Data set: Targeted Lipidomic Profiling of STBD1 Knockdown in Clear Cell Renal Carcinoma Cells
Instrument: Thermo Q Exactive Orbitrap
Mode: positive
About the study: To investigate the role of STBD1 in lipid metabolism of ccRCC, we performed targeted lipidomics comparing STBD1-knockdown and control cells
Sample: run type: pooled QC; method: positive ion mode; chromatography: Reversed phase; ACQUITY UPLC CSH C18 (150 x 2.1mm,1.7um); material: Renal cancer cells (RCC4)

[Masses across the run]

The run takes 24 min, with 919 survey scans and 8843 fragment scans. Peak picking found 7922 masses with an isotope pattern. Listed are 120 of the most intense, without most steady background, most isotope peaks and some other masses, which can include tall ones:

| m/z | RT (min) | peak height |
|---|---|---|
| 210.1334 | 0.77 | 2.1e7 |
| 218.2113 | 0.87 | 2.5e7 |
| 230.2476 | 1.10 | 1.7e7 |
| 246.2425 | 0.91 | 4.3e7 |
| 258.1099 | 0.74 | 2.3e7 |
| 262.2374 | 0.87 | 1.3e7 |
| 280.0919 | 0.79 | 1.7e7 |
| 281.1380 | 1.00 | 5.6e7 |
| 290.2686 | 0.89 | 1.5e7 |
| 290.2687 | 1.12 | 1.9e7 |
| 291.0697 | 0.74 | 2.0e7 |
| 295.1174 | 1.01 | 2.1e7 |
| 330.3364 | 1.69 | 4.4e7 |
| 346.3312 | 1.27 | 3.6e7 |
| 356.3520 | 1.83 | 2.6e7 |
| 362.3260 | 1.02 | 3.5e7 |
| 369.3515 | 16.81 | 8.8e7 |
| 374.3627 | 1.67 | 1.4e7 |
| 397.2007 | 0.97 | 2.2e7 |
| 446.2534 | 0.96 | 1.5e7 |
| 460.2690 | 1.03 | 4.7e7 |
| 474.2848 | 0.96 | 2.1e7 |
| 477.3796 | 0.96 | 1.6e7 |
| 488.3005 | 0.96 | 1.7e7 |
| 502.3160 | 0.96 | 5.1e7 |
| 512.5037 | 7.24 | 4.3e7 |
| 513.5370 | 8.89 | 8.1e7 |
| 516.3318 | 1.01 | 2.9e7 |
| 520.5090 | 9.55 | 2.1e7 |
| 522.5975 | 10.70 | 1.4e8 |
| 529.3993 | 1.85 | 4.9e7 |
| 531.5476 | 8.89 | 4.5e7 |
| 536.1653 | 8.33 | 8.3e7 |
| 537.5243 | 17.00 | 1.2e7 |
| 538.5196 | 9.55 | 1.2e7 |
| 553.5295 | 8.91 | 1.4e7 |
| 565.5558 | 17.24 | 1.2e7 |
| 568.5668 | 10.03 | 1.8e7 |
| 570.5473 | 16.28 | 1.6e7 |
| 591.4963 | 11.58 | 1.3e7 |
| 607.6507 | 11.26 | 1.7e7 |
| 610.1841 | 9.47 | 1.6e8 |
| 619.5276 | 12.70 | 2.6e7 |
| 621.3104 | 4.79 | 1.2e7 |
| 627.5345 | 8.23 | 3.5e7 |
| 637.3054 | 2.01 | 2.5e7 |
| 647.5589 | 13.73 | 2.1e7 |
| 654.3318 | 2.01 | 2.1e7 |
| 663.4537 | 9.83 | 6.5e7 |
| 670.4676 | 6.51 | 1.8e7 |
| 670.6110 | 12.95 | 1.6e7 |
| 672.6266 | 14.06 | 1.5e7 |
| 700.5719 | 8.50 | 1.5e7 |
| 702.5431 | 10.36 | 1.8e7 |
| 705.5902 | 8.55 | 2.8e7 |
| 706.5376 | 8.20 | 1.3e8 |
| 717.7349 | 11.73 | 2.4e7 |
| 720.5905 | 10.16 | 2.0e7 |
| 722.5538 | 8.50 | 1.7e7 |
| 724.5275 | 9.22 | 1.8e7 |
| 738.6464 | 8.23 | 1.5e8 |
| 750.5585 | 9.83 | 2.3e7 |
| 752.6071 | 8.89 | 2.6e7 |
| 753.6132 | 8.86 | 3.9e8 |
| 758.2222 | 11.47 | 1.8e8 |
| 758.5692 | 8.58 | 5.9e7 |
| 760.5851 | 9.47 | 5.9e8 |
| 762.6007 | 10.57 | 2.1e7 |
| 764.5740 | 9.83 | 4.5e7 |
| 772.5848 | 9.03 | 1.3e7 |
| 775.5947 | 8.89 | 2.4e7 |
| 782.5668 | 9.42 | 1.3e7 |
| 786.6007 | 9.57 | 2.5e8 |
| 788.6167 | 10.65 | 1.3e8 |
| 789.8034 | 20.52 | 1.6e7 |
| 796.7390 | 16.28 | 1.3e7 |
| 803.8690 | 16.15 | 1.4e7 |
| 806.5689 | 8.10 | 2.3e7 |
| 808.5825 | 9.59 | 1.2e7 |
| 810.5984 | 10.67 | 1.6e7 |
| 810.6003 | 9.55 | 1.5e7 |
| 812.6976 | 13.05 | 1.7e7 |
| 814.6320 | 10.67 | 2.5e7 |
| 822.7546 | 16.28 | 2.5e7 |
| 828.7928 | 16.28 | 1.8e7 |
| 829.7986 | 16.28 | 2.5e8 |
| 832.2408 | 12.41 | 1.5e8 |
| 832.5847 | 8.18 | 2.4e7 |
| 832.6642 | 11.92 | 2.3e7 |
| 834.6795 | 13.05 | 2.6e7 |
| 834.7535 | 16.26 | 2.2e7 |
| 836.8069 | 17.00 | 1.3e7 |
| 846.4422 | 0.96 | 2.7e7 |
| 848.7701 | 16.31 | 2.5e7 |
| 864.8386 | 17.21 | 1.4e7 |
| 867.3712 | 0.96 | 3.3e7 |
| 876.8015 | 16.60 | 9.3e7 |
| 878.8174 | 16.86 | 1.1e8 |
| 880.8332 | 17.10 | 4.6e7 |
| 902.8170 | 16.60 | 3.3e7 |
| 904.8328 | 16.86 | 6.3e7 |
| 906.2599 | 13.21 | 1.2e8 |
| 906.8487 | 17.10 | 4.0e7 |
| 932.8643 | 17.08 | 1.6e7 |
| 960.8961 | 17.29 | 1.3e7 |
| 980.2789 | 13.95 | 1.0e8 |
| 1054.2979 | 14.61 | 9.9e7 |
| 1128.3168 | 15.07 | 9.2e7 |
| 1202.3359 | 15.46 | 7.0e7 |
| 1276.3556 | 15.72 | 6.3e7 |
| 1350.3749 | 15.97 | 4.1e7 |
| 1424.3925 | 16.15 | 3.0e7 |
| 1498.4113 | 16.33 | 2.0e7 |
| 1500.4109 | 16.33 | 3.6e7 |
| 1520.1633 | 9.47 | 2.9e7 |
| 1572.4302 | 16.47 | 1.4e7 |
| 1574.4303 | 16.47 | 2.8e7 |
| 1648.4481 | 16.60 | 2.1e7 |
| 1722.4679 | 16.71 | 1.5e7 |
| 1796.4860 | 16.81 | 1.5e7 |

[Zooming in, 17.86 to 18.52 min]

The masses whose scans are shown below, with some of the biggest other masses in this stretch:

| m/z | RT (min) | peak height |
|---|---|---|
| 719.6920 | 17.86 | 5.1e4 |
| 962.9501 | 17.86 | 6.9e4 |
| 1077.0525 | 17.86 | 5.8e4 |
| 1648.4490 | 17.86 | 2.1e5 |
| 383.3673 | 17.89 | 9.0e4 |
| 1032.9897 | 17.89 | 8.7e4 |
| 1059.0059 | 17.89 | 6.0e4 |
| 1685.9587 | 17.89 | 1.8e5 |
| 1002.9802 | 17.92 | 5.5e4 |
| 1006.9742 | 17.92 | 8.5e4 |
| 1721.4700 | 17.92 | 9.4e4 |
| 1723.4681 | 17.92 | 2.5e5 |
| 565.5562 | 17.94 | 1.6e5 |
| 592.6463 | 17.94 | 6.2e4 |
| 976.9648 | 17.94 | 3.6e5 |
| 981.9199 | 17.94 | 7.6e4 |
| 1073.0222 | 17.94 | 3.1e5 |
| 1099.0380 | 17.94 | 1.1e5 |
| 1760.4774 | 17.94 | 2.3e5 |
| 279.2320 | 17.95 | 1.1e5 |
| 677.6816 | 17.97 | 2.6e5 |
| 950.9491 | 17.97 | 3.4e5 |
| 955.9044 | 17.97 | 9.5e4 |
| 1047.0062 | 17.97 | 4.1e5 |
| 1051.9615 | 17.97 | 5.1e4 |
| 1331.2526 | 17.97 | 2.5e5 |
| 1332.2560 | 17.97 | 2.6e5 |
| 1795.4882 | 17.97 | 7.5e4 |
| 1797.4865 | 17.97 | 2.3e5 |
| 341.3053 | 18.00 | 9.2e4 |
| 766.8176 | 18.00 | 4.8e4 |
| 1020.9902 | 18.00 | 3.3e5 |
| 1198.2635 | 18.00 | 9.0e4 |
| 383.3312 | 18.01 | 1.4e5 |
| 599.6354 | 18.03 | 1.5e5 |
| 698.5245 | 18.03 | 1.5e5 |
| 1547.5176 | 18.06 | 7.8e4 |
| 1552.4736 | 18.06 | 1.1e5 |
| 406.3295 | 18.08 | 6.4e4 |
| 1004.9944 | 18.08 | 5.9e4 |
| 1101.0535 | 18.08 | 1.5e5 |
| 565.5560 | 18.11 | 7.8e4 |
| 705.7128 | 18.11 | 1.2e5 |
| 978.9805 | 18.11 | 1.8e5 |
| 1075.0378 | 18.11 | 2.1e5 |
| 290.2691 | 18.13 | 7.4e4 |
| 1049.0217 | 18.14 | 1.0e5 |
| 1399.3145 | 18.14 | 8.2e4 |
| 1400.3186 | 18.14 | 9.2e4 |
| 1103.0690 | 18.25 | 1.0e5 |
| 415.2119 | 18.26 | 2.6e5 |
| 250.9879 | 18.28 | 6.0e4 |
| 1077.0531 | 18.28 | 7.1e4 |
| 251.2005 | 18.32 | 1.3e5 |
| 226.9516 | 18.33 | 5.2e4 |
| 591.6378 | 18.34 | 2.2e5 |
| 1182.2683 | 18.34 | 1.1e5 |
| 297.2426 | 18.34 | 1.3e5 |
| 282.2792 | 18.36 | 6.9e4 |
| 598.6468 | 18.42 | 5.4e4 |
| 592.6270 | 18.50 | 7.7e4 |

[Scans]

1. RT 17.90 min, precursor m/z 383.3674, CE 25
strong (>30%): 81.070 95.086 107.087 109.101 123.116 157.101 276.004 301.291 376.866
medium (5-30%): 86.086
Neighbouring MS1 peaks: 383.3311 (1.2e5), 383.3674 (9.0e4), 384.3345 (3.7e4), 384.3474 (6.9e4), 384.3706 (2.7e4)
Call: Tentative composition C28H47+. Estimated probability 0.71. The spectrum may be mixed.
Assigned peaks:
- 81.070 C6H9+
- 95.086 C7H11+
- 109.101 C8H13+
- 301.291 C22H37+

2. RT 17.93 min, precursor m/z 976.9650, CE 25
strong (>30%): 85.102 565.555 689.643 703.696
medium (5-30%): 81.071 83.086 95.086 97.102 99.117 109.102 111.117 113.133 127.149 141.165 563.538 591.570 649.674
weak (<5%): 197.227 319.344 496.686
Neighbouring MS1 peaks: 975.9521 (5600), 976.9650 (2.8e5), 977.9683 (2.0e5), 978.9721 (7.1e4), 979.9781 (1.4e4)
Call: Tentative composition C63H126NO5+.

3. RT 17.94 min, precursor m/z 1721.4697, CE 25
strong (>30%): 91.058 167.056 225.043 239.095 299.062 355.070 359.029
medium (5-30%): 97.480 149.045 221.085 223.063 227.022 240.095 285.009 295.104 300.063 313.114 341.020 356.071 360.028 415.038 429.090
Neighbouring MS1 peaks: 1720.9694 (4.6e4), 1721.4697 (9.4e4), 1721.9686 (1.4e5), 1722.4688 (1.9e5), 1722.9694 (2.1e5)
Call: Likely siloxane background ion. Estimated probability 0.95. The spectrum may be mixed.

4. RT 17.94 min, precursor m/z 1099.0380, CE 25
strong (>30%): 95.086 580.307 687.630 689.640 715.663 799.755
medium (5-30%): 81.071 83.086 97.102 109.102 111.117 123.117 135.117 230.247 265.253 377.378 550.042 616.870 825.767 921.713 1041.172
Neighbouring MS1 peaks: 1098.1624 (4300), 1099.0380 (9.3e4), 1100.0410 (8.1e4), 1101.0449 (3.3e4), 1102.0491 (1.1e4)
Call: C71H136NO6+; most likely C71H132O6 as [M+NH4]+. No structure assigned. Estimated probability 0.85.
Assigned peaks:
- 81.071 C6H9+
- 83.086 C6H11+
- 95.086 C7H11+
- 97.102 C7H13+
- 109.102 C8H13+
- 111.117 C8H15+
- 123.117 C9H15+
- 135.117 C10H15+
- 265.253 C18H33O+
- 687.630 C45H83O4+
- 715.663 C47H87O4+
- 799.755 C53H99O4+

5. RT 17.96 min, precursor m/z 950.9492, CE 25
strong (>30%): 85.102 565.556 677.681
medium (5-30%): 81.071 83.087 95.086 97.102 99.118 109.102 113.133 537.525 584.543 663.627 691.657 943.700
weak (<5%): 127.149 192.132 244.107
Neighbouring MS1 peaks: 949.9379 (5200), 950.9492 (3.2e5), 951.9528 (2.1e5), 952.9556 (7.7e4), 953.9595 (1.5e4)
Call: Tentative composition C61H124NO5+.
Assigned peaks:
- 81.071 C6H9+
- 83.087 C6H11+
- 85.102 C6H13+
- 95.086 C7H11+
- 97.102 C7H13+
- 99.118 C7H15+
- 109.102 C8H13+
- 113.133 C8H17+
- 127.149 C9H19+
- 537.525 C35H69O3+
- 565.556 C37H73O3+
- 677.681 C45H89O3+

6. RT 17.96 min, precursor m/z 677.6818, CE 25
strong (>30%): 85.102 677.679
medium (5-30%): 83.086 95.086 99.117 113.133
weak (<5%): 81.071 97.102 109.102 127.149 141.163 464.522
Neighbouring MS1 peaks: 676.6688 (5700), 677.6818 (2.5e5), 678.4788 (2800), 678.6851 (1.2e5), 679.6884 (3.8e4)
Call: Comes out with scan 5, which has this ion among its fragments, so it may be a piece broken off in the ion source. From this scan alone: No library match. Candidate ion formulas, none certain: C45H89O3+ 0.83. The first would be C45H88O3 as [M+H]+. Assuming C45H89O3+: fragments: 141.163 C10H21+, 127.149 C9H19+, 113.133 C8H17+, 109.102 C8H13+, 99.117 C7H15+, 97.102 C7H13+, 95.086 C7H11+, 85.102 C6H13+, 83.086 C6H11+, 81.071 C6H9+.

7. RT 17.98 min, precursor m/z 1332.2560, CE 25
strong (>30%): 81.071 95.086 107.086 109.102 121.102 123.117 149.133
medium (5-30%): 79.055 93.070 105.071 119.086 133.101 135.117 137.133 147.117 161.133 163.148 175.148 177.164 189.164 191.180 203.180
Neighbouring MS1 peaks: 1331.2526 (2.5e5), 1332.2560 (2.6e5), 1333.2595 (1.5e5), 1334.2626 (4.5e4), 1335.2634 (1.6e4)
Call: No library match. No formula scored well. Fragments with one fitting formula: 161.133 C12H17+, 149.133 C11H17+, 147.117 C11H15+, 137.133 C10H17+, 133.101 C10H13+, 123.117 C9H15+, 121.102 C9H13+, 119.086 C9H11+, 109.102 C8H13+, 107.086 C8H11+, 105.071 C8H9+, 95.086 C7H11+, 93.070 C7H9+, 81.071 C6H9+, 79.055 C6H7+.

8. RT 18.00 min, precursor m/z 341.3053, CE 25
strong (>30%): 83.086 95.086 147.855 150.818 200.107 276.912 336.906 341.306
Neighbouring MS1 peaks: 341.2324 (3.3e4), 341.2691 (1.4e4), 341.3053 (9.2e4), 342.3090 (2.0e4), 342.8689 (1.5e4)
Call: Tentative composition C21H41O3+.

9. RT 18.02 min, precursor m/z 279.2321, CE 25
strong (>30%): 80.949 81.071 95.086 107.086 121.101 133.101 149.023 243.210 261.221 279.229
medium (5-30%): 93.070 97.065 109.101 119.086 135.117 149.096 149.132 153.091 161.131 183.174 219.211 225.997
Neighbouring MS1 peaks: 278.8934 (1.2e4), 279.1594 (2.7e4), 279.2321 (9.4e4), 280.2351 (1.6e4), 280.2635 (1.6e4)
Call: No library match. No formula scored well. Precursor loses C2H4O2 to 219.211. Fragments with one fitting formula: 135.117 C10H15+, 133.101 C10H13+, 119.086 C9H11+, 109.101 C8H13+, 107.086 C8H11+, 97.065 C6H9O+, 95.086 C7H11+, 93.070 C7H9+, 81.071 C6H9+.

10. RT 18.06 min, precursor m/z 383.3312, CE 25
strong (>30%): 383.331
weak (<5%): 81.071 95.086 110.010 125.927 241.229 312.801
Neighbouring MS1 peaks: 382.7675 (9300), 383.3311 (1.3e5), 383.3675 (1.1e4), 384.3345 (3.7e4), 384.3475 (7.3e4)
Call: Ion formula C27H43O+; adduct and structure open. A better scan would help confirm this.

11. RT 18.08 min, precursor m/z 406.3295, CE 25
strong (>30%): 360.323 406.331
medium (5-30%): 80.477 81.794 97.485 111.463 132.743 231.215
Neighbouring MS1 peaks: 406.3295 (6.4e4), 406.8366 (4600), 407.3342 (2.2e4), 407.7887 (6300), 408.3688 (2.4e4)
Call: Tentative composition C23H45NNaO3+. A better scan would help confirm this.

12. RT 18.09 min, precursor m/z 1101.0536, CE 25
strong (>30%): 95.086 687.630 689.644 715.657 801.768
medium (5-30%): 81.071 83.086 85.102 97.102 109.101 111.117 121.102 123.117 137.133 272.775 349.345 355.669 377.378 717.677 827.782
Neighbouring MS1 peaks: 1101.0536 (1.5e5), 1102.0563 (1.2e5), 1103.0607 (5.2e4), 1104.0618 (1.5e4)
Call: Ion formula C71H138NO6+; adduct and structure open.

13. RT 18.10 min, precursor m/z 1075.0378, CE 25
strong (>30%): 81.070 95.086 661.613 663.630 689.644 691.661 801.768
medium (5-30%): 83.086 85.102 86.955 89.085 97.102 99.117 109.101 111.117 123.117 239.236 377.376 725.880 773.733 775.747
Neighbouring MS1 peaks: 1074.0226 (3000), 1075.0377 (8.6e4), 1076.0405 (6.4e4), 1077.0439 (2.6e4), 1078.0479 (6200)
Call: Tentative composition C69H136NO6+. Estimated probability 0.86.
Assigned peaks:
- 81.070 C6H9+
- 83.086 C6H11+
- 85.102 C6H13+
- 95.086 C7H11+
- 97.102 C7H13+
- 99.117 C7H15+
- 109.101 C8H13+
- 111.117 C8H15+
- 123.117 C9H15+
- 663.630 C43H83O4+
- 691.661 C45H87O4+

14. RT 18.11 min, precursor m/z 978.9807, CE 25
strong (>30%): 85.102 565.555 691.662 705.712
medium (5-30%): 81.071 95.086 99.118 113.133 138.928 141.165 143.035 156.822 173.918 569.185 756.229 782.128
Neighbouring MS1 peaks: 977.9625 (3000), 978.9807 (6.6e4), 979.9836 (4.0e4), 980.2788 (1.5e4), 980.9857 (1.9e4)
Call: Tentative composition C63H128NO5+.

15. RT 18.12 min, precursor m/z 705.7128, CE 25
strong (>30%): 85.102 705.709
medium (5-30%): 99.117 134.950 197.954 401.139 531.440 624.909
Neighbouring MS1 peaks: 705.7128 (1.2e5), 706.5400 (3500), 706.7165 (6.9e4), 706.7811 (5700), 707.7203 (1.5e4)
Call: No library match. Candidate ion formulas, none certain: C47H93O3+ 0.62. The first would be C47H92O3 as [M+H]+. Assuming C47H93O3+: assigned product ions: 99.117 C7H15+, 85.102 C6H13+.

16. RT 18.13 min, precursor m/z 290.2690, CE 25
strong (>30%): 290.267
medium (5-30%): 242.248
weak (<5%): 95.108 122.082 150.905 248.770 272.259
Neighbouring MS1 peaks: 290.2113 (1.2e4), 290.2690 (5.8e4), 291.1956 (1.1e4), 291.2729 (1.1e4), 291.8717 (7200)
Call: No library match. No formula scored well. Precursor loses H2O to 272.259. Fragments with one fitting formula: 122.082 C4H12NO3+.

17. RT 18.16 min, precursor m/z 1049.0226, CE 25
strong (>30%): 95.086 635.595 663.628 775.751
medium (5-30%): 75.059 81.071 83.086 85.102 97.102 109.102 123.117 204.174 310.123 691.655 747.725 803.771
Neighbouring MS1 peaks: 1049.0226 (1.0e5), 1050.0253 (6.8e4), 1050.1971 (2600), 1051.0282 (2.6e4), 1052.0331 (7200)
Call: Ion formula C67H134NO6+; adduct and structure open.

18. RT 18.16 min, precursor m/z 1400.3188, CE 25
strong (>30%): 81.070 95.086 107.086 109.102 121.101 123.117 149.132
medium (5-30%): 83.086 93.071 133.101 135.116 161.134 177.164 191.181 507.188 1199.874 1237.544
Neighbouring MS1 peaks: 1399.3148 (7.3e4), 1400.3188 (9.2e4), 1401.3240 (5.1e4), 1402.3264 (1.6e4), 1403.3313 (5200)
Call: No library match. No formula scored well. Fragments with one fitting formula: 161.134 C12H17+, 123.117 C9H15+, 121.101 C9H13+, 109.102 C8H13+, 107.086 C8H11+, 95.086 C7H11+, 93.071 C7H9+, 83.086 C6H11+, 81.070 C6H9+.

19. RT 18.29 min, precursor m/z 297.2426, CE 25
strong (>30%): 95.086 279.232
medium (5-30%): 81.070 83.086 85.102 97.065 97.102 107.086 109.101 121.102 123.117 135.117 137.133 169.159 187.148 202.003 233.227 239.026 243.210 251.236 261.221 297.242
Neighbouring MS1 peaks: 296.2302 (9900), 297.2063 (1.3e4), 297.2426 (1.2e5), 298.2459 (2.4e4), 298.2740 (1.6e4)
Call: Ion formula C18H33O3+; adduct and structure open. Estimated probability 1.00.
Assigned peaks:
- 81.070 C6H9+
- 83.086 C6H11+
- 85.102 C6H13+
- 95.086 C7H11+
- 97.065 C6H9O+
- 97.102 C7H13+
- 107.086 C8H11+
- 109.101 C8H13+
- 121.102 C9H13+
- 123.117 C9H15+
- 135.117 C10H15+
- 137.133 C10H17+
- 169.159 C11H21O+
- 233.227 C17H29+
- 297.242 C18H33O3+ precursor

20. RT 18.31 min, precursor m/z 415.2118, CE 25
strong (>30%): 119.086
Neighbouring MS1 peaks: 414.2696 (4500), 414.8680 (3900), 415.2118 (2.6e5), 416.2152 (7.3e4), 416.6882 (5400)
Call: Tentative composition C24H31O6+. Estimated probability 0.85.
Assigned peaks:
- 119.086 C9H11+

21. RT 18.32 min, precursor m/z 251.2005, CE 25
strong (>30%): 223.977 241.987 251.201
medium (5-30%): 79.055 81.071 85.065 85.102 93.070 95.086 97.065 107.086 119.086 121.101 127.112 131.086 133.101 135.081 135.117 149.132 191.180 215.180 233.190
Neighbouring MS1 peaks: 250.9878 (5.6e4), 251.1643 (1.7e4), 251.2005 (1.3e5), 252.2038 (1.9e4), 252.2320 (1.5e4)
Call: Ion formula C16H27O2+; adduct and structure open.

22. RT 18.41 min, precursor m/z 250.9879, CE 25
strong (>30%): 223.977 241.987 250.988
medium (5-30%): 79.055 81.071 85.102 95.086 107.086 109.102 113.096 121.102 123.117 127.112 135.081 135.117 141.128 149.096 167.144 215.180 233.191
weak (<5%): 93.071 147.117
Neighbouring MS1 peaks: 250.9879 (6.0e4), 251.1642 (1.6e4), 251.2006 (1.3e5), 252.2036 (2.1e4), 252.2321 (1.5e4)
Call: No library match. No formula scored well. Precursor loses HCN to 223.977. The spectrum may be mixed.

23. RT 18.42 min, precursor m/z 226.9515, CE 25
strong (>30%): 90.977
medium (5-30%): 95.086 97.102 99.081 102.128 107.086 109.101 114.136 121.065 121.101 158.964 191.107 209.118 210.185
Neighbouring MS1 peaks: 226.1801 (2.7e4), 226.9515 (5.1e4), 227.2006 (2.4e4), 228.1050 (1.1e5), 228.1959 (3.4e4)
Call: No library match. No formula scored well. The spectrum may be mixed.

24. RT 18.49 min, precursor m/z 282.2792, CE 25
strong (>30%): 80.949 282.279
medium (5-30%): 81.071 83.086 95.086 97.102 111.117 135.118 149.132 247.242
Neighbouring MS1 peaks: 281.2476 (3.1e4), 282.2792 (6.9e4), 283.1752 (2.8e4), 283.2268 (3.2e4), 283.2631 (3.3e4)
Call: Ion formula C18H36NO+; adduct and structure open. Estimated probability 0.99.
Assigned peaks:
- 81.071 C6H9+
- 83.086 C6H11+
- 95.086 C7H11+
- 97.102 C7H13+
- 111.117 C8H15+
- 135.118 C10H15+
- 149.132 C11H17+
- 282.279 C18H36NO+ precursor

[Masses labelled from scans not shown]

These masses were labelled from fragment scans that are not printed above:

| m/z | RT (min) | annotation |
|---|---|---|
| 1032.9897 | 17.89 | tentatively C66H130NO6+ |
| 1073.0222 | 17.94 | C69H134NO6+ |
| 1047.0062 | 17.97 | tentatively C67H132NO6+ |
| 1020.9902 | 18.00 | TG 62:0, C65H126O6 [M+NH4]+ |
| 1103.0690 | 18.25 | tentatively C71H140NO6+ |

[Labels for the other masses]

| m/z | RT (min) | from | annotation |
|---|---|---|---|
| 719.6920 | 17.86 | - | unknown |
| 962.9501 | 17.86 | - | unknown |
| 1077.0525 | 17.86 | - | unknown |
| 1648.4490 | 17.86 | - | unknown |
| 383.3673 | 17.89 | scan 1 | tentatively C28H47+ (the spectrum may be mixed) |
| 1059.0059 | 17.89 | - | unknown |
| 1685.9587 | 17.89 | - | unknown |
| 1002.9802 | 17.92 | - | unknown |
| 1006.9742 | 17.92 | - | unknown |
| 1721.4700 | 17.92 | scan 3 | probably a siloxane background ion |
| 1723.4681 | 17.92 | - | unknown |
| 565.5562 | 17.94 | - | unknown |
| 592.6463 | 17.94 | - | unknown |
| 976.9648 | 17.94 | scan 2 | tentatively C63H126NO5+ |
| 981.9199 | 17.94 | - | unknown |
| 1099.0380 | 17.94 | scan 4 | probably C71H132O6 [M+NH4]+ |
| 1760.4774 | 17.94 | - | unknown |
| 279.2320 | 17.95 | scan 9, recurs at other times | unknown (perhaps background, or a peak's tail) |
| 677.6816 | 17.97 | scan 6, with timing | probably an in-source fragment of the molecule that gives 950.9491 (tentatively C61H124NO5+) |
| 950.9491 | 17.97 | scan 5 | tentatively C61H124NO5+ |
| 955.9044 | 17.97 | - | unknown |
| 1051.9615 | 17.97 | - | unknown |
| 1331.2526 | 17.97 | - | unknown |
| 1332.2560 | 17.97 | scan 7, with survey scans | probably an isotope peak of 1331.2526 |
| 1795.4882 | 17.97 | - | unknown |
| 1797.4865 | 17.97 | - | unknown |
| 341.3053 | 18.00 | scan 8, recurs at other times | tentatively C21H41O3+ (perhaps background, or a peak's tail) |
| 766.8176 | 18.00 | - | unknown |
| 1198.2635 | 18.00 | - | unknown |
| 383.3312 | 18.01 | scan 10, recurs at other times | probably C27H43O+ (perhaps background, or a peak's tail) |
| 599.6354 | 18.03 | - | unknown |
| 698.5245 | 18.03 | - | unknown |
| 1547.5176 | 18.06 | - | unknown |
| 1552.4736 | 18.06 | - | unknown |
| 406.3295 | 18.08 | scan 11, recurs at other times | tentatively C23H45NNaO3+ (perhaps background, or a peak's tail) |
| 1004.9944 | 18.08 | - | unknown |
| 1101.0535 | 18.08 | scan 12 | probably C71H138NO6+ |
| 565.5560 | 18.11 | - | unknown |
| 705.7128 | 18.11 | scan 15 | unknown |
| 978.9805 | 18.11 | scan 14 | tentatively C63H128NO5+ |
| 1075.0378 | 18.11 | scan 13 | tentatively C69H136NO6+ |
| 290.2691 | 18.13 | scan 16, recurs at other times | unknown (perhaps background, or a peak's tail) |
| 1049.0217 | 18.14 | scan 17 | probably C67H134NO6+ |
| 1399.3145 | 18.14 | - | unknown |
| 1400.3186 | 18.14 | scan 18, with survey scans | probably an isotope peak of 1399.3145 |
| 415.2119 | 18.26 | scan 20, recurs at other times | tentatively C24H31O6+ (perhaps background, or a peak's tail) |
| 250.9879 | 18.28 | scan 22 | unknown |
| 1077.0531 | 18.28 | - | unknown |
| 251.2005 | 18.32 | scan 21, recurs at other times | probably C16H27O2+ (perhaps background, or a peak's tail) |
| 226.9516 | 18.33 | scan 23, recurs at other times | unknown (perhaps background, or a peak's tail) |
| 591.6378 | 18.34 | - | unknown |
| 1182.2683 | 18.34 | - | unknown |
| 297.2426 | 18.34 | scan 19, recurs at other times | C18H33O3+ (perhaps background, or a peak's tail) |
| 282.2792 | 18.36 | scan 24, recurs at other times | C18H36NO+ (perhaps background, or a peak's tail) |
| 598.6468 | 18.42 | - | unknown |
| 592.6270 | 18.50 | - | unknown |